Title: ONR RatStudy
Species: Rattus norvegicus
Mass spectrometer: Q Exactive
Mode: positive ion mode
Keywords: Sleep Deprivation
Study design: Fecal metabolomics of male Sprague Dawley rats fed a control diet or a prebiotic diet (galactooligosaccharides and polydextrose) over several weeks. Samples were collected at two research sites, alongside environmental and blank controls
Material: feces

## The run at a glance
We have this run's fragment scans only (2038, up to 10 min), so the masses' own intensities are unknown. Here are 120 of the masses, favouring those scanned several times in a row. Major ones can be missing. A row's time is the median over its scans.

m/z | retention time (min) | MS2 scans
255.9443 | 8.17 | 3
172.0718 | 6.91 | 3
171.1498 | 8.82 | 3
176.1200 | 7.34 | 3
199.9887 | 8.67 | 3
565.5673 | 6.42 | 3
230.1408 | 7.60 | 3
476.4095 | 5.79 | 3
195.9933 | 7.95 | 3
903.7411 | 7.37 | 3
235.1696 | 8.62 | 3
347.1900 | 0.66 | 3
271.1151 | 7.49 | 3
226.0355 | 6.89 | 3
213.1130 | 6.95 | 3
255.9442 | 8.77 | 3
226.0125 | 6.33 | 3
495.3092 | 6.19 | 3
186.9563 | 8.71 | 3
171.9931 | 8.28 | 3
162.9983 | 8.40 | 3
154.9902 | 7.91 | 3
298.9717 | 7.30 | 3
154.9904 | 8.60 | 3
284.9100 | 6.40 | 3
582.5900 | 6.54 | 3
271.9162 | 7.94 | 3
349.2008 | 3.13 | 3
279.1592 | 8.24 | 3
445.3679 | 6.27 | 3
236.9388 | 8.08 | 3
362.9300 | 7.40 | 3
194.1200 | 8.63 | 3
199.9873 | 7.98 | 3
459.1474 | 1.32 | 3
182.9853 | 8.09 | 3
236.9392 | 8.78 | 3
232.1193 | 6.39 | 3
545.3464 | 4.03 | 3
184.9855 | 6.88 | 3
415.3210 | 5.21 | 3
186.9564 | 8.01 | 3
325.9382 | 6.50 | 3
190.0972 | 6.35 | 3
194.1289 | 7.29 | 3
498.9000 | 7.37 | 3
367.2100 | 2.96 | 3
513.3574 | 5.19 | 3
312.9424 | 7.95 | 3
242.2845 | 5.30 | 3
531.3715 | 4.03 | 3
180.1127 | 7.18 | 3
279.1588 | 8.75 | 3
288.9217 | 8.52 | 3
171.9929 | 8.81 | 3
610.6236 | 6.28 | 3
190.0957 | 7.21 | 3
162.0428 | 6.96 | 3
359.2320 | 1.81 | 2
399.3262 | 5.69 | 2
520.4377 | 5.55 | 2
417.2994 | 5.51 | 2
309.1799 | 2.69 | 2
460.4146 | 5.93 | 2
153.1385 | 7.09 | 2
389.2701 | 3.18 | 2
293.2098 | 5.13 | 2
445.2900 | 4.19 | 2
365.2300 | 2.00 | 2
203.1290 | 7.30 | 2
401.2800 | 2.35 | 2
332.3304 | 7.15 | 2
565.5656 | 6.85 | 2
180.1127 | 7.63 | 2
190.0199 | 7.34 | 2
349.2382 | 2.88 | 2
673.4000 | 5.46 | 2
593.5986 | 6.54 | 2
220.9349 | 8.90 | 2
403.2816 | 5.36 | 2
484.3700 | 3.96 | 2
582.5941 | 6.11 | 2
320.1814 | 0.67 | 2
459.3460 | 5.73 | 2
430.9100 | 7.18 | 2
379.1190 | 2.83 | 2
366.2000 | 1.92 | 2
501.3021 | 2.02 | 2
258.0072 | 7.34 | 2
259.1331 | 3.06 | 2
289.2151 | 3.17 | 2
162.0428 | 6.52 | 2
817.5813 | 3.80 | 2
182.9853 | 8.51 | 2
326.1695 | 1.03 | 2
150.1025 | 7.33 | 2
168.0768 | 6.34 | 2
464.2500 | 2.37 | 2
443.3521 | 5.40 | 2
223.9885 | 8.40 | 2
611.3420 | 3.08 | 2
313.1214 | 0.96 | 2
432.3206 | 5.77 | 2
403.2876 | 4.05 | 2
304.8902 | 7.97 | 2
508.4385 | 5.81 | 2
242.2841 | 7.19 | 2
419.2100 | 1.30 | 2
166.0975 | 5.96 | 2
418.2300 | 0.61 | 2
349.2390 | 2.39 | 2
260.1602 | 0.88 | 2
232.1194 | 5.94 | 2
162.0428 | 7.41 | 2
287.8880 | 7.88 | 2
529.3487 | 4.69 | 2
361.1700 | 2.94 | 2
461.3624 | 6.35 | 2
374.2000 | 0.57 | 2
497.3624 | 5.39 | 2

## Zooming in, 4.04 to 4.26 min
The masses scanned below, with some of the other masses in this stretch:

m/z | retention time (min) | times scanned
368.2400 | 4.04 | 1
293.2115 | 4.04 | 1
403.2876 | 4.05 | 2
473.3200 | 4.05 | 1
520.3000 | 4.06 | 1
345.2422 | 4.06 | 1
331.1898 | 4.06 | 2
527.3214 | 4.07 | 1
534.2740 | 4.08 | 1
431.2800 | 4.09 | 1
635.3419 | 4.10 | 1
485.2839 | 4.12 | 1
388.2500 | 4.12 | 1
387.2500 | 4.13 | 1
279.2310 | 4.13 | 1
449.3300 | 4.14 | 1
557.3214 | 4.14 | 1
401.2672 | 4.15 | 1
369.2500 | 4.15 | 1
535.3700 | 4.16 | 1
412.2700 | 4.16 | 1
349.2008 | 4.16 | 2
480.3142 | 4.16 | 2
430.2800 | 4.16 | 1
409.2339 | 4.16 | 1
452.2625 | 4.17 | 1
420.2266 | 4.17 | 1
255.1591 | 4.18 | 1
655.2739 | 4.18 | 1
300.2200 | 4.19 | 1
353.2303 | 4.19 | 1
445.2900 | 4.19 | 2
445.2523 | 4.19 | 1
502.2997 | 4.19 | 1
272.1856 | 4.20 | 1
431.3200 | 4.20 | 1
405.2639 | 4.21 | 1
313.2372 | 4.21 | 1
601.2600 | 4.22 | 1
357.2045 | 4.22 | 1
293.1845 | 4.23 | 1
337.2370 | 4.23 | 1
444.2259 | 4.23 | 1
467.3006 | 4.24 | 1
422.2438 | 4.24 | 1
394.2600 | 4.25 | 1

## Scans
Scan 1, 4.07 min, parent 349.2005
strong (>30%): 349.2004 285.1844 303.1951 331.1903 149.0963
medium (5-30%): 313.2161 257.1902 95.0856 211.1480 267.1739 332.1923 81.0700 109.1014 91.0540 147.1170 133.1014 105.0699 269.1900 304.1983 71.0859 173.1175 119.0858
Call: [M+H]+ of C20H28O5; best candidate, uncertain: Gibberellin A14, C=C1CC23CC1CCC2C1(C)CCC(O)C(C)(C(=O)O)C1C3C(=O)O. Confidence 0.54.
Peak assignments: 71.0859 C5H11+ | 81.0700 C6H9+ | 91.0540 C7H7+ | 95.0856 C7H11+ | 105.0699 C8H9+ | 109.1014 C8H13+ | 119.0858 C9H11+ | 133.1014 C10H13+ | 147.1170 C11H15+ | 149.0963 C10H13O+ | 173.1175 C9H17O3+ | 211.1480 C16H19+ | 257.1902 C18H25O+ (C2H4O4 lost) | 267.1739 C19H23O+ | 269.1900 C19H25O+ (CH4O4 lost) | 285.1844 C19H25O2+ (CH2O2 + H2O lost) | 303.1951 C19H27O3+ (CH2O2 lost) | 331.1903 C20H27O4+ (H2O lost) | 349.2004 C20H29O5+ precursor
Possible structures for C20H28O5 [M+H]+ (probability): Gibberellin A14, C=C1CC23CC1CCC2C1(C)CCC(O)C(C)(C(=O)O)C1C3C(=O)O (54%) | Gibberellin A53, C=C1CC23CC1(O)CCC2C1(C)CCCC(C)(C(=O)O)C1C3C(=O)O (17%) | C=C1CC23CC1CCC2C1(CO)CCCC(C)(C(=O)O)C1C3C(=O)O (10%) | Gibberellin A112, C=C1CC23CC1C(O)CC2C1(C)CCCC(C)(C(=O)O)C1C3C(=O)O (5%) | not listed (14%)

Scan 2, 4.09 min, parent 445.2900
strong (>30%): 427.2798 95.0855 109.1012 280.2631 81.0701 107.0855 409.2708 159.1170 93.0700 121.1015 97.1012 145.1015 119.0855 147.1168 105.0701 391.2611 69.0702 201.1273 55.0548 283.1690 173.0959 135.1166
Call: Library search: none. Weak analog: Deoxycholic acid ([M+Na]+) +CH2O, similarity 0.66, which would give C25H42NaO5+. Ranked ion formulas (unconfirmed): C22H41N2O7+, score 0.72. If right, neutral C22H40N2O7, [M+H]+. Under C22H41N2O7+: assigned product ions: 427.2798 C22H39N2O6+, 409.2708 C22H37N2O5+, 391.2611 C22H35N2O4+, 283.1690 C19H23O2+, 280.2631 C18H34NO+, 201.1273 C14H17O+, 173.0959 C12H13O+, 159.1170 C12H15+, 147.1168 C11H15+, 145.1015 C11H13+, 135.1166 C10H15+, 121.1015 C9H13+, 119.0855 C9H11+, 109.1012 C8H13+, 107.0855 C8H11+, 105.0701 C8H9+, 97.1012 C7H13+, 95.0855 C7H11+, 93.0700 C7H9+, 81.0701 C6H9+, 69.0702 C5H9+, 55.0548 C4H7+. Mass differences fit H2O to 427.2798, 2 H2O to 409.2708.

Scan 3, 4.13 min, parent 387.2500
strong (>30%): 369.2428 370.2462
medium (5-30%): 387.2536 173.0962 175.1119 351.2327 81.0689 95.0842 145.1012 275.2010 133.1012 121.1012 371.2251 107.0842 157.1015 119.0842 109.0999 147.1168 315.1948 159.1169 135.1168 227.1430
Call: C24H35O4+; most likely C24H34O4 as [M+H]+. No structure assigned. Confidence 0.87. Likely class: Steroids and steroid derivatives.
Peak assignments: 121.1012 C9H13+ | 133.1012 C10H13+ | 135.1168 C10H15+ | 145.1012 C11H13+ | 147.1168 C11H15+ | 157.1015 C12H13+ | 159.1169 C12H15+ | 173.0962 C12H13O+ | 175.1119 C12H15O+ | 227.1430 C16H19O+ | 275.2010 C18H27O2+ | 315.1948 C20H27O3+ (C4H8O lost) | 351.2327 C24H31O2+ (2 H2O lost) | 369.2428 C24H33O3+ (H2O lost) | 387.2536 C24H35O4+ precursor

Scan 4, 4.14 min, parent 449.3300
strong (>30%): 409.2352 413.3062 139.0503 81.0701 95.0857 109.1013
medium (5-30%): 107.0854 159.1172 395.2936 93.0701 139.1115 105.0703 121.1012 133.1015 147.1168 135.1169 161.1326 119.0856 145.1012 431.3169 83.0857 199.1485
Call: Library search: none. No confident formula. Small ions: 161.1326 C12H17+, 159.1172 C12H15+, 147.1168 C11H15+, 145.1012 C11H13+, 139.0503 C6H7N2O2+, 135.1169 C10H15+, 133.1015 C10H13+, 121.1012 C9H13+, 119.0856 C9H11+, 109.1013 C8H13+, 107.0854 C8H11+, 105.0703 C8H9+, 95.0857 C7H11+, 93.0701 C7H9+, 83.0857 C6H11+, 81.0701 C6H9+.

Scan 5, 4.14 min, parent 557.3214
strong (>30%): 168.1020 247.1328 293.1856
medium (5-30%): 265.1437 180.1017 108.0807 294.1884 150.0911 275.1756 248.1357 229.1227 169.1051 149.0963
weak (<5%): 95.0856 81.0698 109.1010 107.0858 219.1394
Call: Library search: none. Ranked ion formulas (unconfirmed): C31H45N2O7+, score 0.16. Small ions: 108.0807 C7H10N+.

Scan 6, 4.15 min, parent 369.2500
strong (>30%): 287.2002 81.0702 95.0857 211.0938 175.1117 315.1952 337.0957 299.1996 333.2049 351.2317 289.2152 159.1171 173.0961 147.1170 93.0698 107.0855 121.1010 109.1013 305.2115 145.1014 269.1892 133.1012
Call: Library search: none. Ranked ion formulas (unconfirmed): C18H33N4O4+, score 0.12. Small ions: 159.1171 C12H15+, 147.1170 C11H15+, 145.1014 C11H13+, 133.1012 C10H13+, 121.1010 C9H13+, 109.1013 C8H13+, 107.0855 C8H11+, 95.0857 C7H11+, 93.0698 C7H9+, 81.0702 C6H9+.

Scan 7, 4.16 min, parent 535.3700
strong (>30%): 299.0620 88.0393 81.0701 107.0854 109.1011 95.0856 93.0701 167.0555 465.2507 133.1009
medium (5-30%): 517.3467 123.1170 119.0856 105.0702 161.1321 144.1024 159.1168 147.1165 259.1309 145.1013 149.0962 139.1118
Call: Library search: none. No confident formula. Small ions: 161.1321 C12H17+, 159.1168 C12H15+, 147.1165 C11H15+, 145.1013 C11H13+, 144.1024 C7H14NO2+, 133.1009 C10H13+, 123.1170 C9H15+, 119.0856 C9H11+, 109.1011 C8H13+, 107.0854 C8H11+, 105.0702 C8H9+, 95.0856 C7H11+, 93.0701 C7H9+, 88.0393 C3H6NO2+, 81.0701 C6H9+.

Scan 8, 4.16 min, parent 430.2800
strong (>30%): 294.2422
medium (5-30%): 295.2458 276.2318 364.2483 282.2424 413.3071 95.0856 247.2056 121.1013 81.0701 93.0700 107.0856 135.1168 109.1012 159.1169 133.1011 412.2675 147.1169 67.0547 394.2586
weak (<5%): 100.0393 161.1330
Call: Tentative composition C22H40NO7+. Confidence 0.78.
Peak assignments: 67.0547 C5H7+ | 81.0701 C6H9+ | 93.0700 C7H9+ | 95.0856 C7H11+ | 100.0393 C4H6NO2+ | 107.0856 C8H11+ | 109.1012 C8H13+ | 121.1013 C9H13+ | 133.1011 C10H13+ | 135.1168 C10H15+ | 147.1169 C11H15+ | 159.1169 C12H15+ | 161.1330 C12H17+ | 247.2056 C17H27O+ | 276.2318 C18H30NO+ | 282.2424 C17H32NO2+ | 294.2422 C18H32NO2+ | 364.2483 C21H34NO4+ | 394.2586 C22H36NO5+ (2 H2O lost) | 412.2675 C22H38NO6+ (H2O lost)

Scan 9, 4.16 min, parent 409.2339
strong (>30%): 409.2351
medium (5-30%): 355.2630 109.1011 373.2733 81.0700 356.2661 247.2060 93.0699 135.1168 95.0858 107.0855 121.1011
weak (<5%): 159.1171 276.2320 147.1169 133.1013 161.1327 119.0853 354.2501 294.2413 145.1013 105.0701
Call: Comes out with scan 3, and together they fit one molecule, C24H34O4, as [M+H]+ there and [M+Na]+ here. That would make the ion C24H34NaO4+.
Peak assignments: 81.0700 C6H9+ | 93.0699 C7H9+ | 95.0858 C7H11+ | 105.0701 C8H9+ | 107.0855 C8H11+ | 109.1011 C8H13+ | 119.0853 C9H11+ | 121.1011 C9H13+ | 133.1013 C10H13+ | 135.1168 C10H15+ | 145.1013 C11H13+ | 147.1169 C11H15+ | 159.1171 C12H15+ | 161.1327 C12H17+ | 247.2060 C17H27O+ | 409.2351 C24H34NaO4+ precursor

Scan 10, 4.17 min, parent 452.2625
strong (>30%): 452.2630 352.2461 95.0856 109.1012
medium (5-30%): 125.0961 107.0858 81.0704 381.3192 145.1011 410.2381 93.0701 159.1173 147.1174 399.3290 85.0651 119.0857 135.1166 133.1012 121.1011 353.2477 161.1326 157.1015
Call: Tentative composition C22H39NNaO7+. Another ion of the same compound would help confirm this. Confidence 0.76.
Peak assignments: 81.0704 C6H9+ | 85.0651 C5H9O+ | 93.0701 C7H9+ | 95.0856 C7H11+ | 107.0858 C8H11+ | 109.1012 C8H13+ | 119.0857 C9H11+ | 121.1011 C9H13+ | 125.0961 C8H13O+ | 133.1012 C10H13+ | 135.1166 C10H15+ | 145.1011 C11H13+ | 147.1174 C11H15+ | 157.1015 C12H13+ | 159.1173 C12H15+ | 161.1326 C12H17+ | 352.2461 C18H35NNaO4+ | 452.2630 C22H39NNaO7+ precursor

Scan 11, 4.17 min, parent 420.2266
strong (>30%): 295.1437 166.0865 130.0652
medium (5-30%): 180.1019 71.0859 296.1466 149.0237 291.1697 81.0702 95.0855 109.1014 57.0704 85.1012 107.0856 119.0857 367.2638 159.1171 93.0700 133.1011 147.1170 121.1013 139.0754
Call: C25H30N3O3+; most likely C25H29N3O3 as [M+H]+. No structure assigned. Confidence 0.77.
Peak assignments: 57.0704 C4H9+ | 71.0859 C5H11+ | 81.0702 C6H9+ | 85.1012 C6H13+ | 93.0700 C7H9+ | 95.0855 C7H11+ | 107.0856 C8H11+ | 109.1014 C8H13+ | 119.0857 C9H11+ | 121.1013 C9H13+ | 130.0652 C9H8N+ | 133.1011 C10H13+ | 139.0754 C8H11O2+ | 147.1170 C11H15+ | 149.0237 C8H5O3+ | 159.1171 C12H15+ | 166.0865 C9H12NO2+ | 180.1019 C10H14NO2+ | 291.1697 C16H23N2O3+ | 295.1437 C18H19N2O2+

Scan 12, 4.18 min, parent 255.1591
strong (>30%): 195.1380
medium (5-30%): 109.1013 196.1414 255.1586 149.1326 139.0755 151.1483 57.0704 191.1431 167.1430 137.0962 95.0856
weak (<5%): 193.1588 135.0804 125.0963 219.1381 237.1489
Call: Composition C14H23O4+; not identified further. Confidence 0.99.
Peak assignments: 57.0704 C4H9+ | 95.0856 C7H11+ | 109.1013 C8H13+ | 125.0963 C8H13O+ | 135.0804 C9H11O+ | 137.0962 C9H13O+ | 139.0755 C8H11O2+ | 149.1326 C11H17+ | 151.1483 C11H19+ | 167.1430 C11H19O+ (C3H4O3 lost) | 191.1431 C13H19O+ (CH2O2 + H2O lost) | 193.1588 C13H21O+ (CH2O3 lost) | 195.1380 C12H19O2+ (C2H4O2 lost) | 219.1381 C14H19O2+ (2 H2O lost) | 255.1586 C14H23O4+ precursor

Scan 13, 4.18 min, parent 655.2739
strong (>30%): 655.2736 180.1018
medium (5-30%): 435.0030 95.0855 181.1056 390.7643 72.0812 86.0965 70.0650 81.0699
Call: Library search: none. No confident formula. Small ions: 95.0855 C7H11+, 86.0965 C5H12N+, 81.0699 C6H9+, 72.0812 C4H10N+, 70.0650 C4H8N+.

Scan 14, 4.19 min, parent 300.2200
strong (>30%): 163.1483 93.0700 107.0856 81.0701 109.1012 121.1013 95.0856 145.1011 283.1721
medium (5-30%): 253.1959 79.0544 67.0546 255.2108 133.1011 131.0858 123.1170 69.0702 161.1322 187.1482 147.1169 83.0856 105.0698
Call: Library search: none. No confident formula. Small ions: 163.1483 C12H19+, 123.1170 C9H15+, 121.1013 C9H13+, 109.1012 C8H13+, 107.0856 C8H11+, 95.0856 C7H11+, 93.0700 C7H9+, 83.0856 C6H11+, 81.0701 C6H9+, 79.0544 C6H7+, 69.0702 C5H9+, 67.0546 C5H7+.

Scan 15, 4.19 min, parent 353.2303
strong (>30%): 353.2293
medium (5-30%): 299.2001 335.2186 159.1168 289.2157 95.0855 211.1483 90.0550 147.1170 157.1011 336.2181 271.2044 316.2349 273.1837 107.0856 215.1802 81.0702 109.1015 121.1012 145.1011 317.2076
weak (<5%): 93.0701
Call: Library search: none. No confident formula. Mass differences fit H2O to 335.2186, 3 H2O to 299.2001, CH2O2 + H2O to 289.2157. Small ions: 159.1168 C12H15+, 157.1011 C12H13+, 147.1170 C11H15+, 145.1011 C11H13+, 121.1012 C9H13+, 109.1015 C8H13+, 107.0856 C8H11+, 95.0855 C7H11+, 93.0701 C7H9+, 90.0550 C3H8NO2+, 81.0702 C6H9+.

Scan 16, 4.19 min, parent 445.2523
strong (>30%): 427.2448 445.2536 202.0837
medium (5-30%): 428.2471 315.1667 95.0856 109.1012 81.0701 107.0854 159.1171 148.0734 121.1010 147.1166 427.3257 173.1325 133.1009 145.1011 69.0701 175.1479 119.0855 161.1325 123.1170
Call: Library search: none. Ranked ion formulas (unconfirmed): C21H37N2O8+, score 0.30. Small ions: 173.1325 C13H17+, 161.1325 C12H17+, 159.1171 C12H15+, 147.1166 C11H15+, 145.1011 C11H13+, 133.1009 C10H13+, 123.1170 C9H15+, 121.1010 C9H13+, 119.0855 C9H11+, 109.1012 C8H13+, 107.0854 C8H11+, 95.0856 C7H11+, 81.0701 C6H9+, 69.0701 C5H9+.

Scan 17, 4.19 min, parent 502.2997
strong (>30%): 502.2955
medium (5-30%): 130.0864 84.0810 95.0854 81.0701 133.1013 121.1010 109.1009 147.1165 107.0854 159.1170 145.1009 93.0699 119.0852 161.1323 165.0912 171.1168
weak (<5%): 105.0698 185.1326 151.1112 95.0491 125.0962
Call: C27H45NNaO4S+; most likely C27H45NO4S as [M+Na]+. No structure assigned. Another ion of the same compound would help confirm this. Confidence 0.75.
Peak assignments: 81.0701 C6H9+ | 84.0810 C5H10N+ | 93.0699 C7H9+ | 95.0491 C6H7O+ | 95.0854 C7H11+ | 105.0698 C8H9+ | 107.0854 C8H11+ | 109.1009 C8H13+ | 119.0852 C9H11+ | 121.1010 C9H13+ | 125.0962 C8H13O+ | 130.0864 C6H12NO2+ | 133.1013 C10H13+ | 145.1009 C11H13+ | 147.1165 C11H15+ | 151.1112 C10H15O+ | 159.1170 C12H15+ | 161.1323 C12H17+ | 165.0912 C10H13O2+ | 171.1168 C13H15+ | 185.1326 C14H17+ | 502.2955 C27H45NNaO4S+ precursor

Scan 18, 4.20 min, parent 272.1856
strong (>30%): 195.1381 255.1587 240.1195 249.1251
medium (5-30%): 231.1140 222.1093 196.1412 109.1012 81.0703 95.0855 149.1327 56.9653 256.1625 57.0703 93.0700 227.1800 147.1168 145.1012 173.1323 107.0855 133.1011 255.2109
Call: C14H26NO4+; most likely C14H22O4 as [M+NH4]+. No structure assigned. Confidence 0.98.
Peak assignments: 57.0703 C4H9+ | 81.0703 C6H9+ | 93.0700 C7H9+ | 95.0855 C7H11+ | 107.0855 C8H11+ | 109.1012 C8H13+ | 133.1011 C10H13+ | 145.1012 C11H13+ | 147.1168 C11H15+ | 149.1327 C11H17+ | 173.1323 C13H17+ | 195.1381 C12H19O2+ (C2H7NO2 lost) | 255.1587 C14H23O4+ (NH3 lost)

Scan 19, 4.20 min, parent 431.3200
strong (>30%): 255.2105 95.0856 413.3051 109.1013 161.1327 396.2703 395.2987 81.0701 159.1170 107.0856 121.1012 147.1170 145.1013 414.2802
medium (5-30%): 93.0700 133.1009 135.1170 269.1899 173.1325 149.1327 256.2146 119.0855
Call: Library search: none. No confident formula. Mass differences fit 2 H2O to 395.2987. Small ions: 173.1325 C13H17+, 161.1327 C12H17+, 159.1170 C12H15+, 149.1327 C11H17+, 147.1170 C11H15+, 145.1013 C11H13+, 135.1170 C10H15+, 133.1009 C10H13+, 121.1012 C9H13+, 119.0855 C9H11+, 109.1013 C8H13+, 107.0856 C8H11+, 95.0856 C7H11+, 93.0700 C7H9+, 81.0701 C6H9+.

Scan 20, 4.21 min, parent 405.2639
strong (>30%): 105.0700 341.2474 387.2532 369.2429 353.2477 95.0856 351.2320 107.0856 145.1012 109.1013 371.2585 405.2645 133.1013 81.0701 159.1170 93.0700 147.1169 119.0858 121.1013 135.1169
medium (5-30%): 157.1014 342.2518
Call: C24H37O5+; most likely C24H36O5 as [M+H]+. No structure assigned. Confidence 0.89.
Peak assignments: 81.0701 C6H9+ | 93.0700 C7H9+ | 95.0856 C7H11+ | 105.0700 C8H9+ | 107.0856 C8H11+ | 109.1013 C8H13+ | 119.0858 C9H11+ | 121.1013 C9H13+ | 133.1013 C10H13+ | 135.1169 C10H15+ | 145.1012 C11H13+ | 147.1169 C11H15+ | 157.1014 C12H13+ | 159.1170 C12H15+ | 341.2474 C23H33O2+ (CH2O2 + H2O lost) | 351.2320 C24H31O2+ (3 H2O lost) | 369.2429 C24H33O3+ (2 H2O lost) | 387.2532 C24H35O4+ (H2O lost) | 405.2645 C24H37O5+ precursor
Possible structures for C24H36O5 [M+H]+ (probability): 6,7-diketolithocholic acid, CC(CCC(=O)O)C1CCC2C3C(=O)C(=O)C4CC(O)CCC4(C)C3CCC12C (5%) | CC(CCC(=O)O)C1CCC2C3CCC4CC(O)C(=O)C(=O)C4(C)C3CCC12C (4%) | 2beta,3beta-Dihydroxy-6-oxo-5alpha-chol-7-en-24-oic acid, CC(CCC(=O)O)C1CCC2C3=CC(=O)C4CC(O)C(O)CC4(C)C3CCC21C (4%) | not listed (87%)

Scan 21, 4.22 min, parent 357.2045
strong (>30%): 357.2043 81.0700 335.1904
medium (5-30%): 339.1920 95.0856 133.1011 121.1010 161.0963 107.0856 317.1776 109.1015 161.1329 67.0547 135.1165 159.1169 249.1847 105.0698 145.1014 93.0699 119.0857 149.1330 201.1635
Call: C20H30NaO4+; most likely C20H30O4 as [M+Na]+. No structure assigned. Confidence 0.88.
Peak assignments: 67.0547 C5H7+ | 81.0700 C6H9+ | 93.0699 C7H9+ | 95.0856 C7H11+ | 105.0698 C8H9+ | 107.0856 C8H11+ | 109.1015 C8H13+ | 119.0857 C9H11+ | 121.1010 C9H13+ | 133.1011 C10H13+ | 135.1165 C10H15+ | 145.1014 C11H13+ | 149.1330 C11H17+ | 159.1169 C12H15+ | 161.0963 C11H13O+ | 161.1329 C12H17+ | 201.1635 C15H21+ | 249.1847 C16H25O2+ | 339.1920 C20H28NaO3+ (H2O lost) | 357.2043 C20H30NaO4+ precursor

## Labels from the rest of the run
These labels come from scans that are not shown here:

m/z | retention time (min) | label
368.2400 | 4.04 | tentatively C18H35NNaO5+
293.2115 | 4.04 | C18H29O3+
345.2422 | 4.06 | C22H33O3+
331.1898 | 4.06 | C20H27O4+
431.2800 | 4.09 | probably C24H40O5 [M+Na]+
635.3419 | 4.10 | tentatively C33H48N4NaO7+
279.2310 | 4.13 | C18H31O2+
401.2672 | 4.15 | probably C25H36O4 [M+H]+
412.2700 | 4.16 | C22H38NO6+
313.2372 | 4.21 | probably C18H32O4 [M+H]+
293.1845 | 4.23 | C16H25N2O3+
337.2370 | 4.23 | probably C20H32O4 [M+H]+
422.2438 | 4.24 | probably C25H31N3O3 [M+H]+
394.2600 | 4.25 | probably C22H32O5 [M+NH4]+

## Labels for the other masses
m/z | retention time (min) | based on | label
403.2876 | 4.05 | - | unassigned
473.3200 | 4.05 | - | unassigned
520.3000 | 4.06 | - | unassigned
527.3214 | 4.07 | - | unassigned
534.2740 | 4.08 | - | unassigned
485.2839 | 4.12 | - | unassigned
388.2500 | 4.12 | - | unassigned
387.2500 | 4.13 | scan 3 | probably C24H34O4 [M+H]+
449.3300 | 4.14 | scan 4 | unassigned
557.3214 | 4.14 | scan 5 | unassigned
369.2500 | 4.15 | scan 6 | unassigned
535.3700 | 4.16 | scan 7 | unassigned
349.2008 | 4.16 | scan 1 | tentatively Gibberellin A14, C20H28O5 [M+H]+
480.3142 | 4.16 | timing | probably [M+H]+ of the molecule that gives 502.2997 (C27H45NO4S)
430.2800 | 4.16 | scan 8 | tentatively C22H40NO7+
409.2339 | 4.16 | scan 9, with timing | probably [M+Na]+ of the molecule that gives 387.2500 (C24H34O4)
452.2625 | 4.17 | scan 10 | tentatively C22H39NNaO7+
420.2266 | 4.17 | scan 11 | probably C25H29N3O3 [M+H]+
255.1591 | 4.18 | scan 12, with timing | probably [M+H]+ of the molecule that gives 272.1856 (C14H22O4)
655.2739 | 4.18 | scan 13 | unassigned
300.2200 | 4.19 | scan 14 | unassigned
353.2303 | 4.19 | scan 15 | unassigned
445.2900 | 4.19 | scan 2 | unassigned
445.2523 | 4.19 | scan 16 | unassigned
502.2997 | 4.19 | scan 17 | probably C27H45NO4S [M+Na]+
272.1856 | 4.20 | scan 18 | probably C14H22O4 [M+NH4]+
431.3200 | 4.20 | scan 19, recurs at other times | unassigned (perhaps background, or a peak's tail)
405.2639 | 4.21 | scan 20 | probably C24H36O5 [M+H]+
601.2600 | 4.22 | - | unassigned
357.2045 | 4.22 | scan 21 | probably C20H30O4 [M+Na]+
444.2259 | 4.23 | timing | probably [M+Na]+ of the molecule that gives 422.2438 (C25H31N3O3)
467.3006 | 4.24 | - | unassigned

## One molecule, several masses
- At 4.13 min, 2 masses probably come from one molecule, C24H34O4: 387.2500 [M+H]+ and 409.2339 [M+Na]+.
- At 4.19 min, 2 masses probably come from one molecule, C27H45NO4S: 502.2997 [M+Na]+ and 480.3142 [M+H]+.
- At 4.20 min, 2 masses probably come from one molecule, C14H22O4: 272.1856 [M+NH4]+ and 255.1591 [M+H]+.
- At 4.24 min, 2 masses probably come from one molecule, C25H31N3O3: 422.2438 [M+H]+ and 444.2259 [M+Na]+.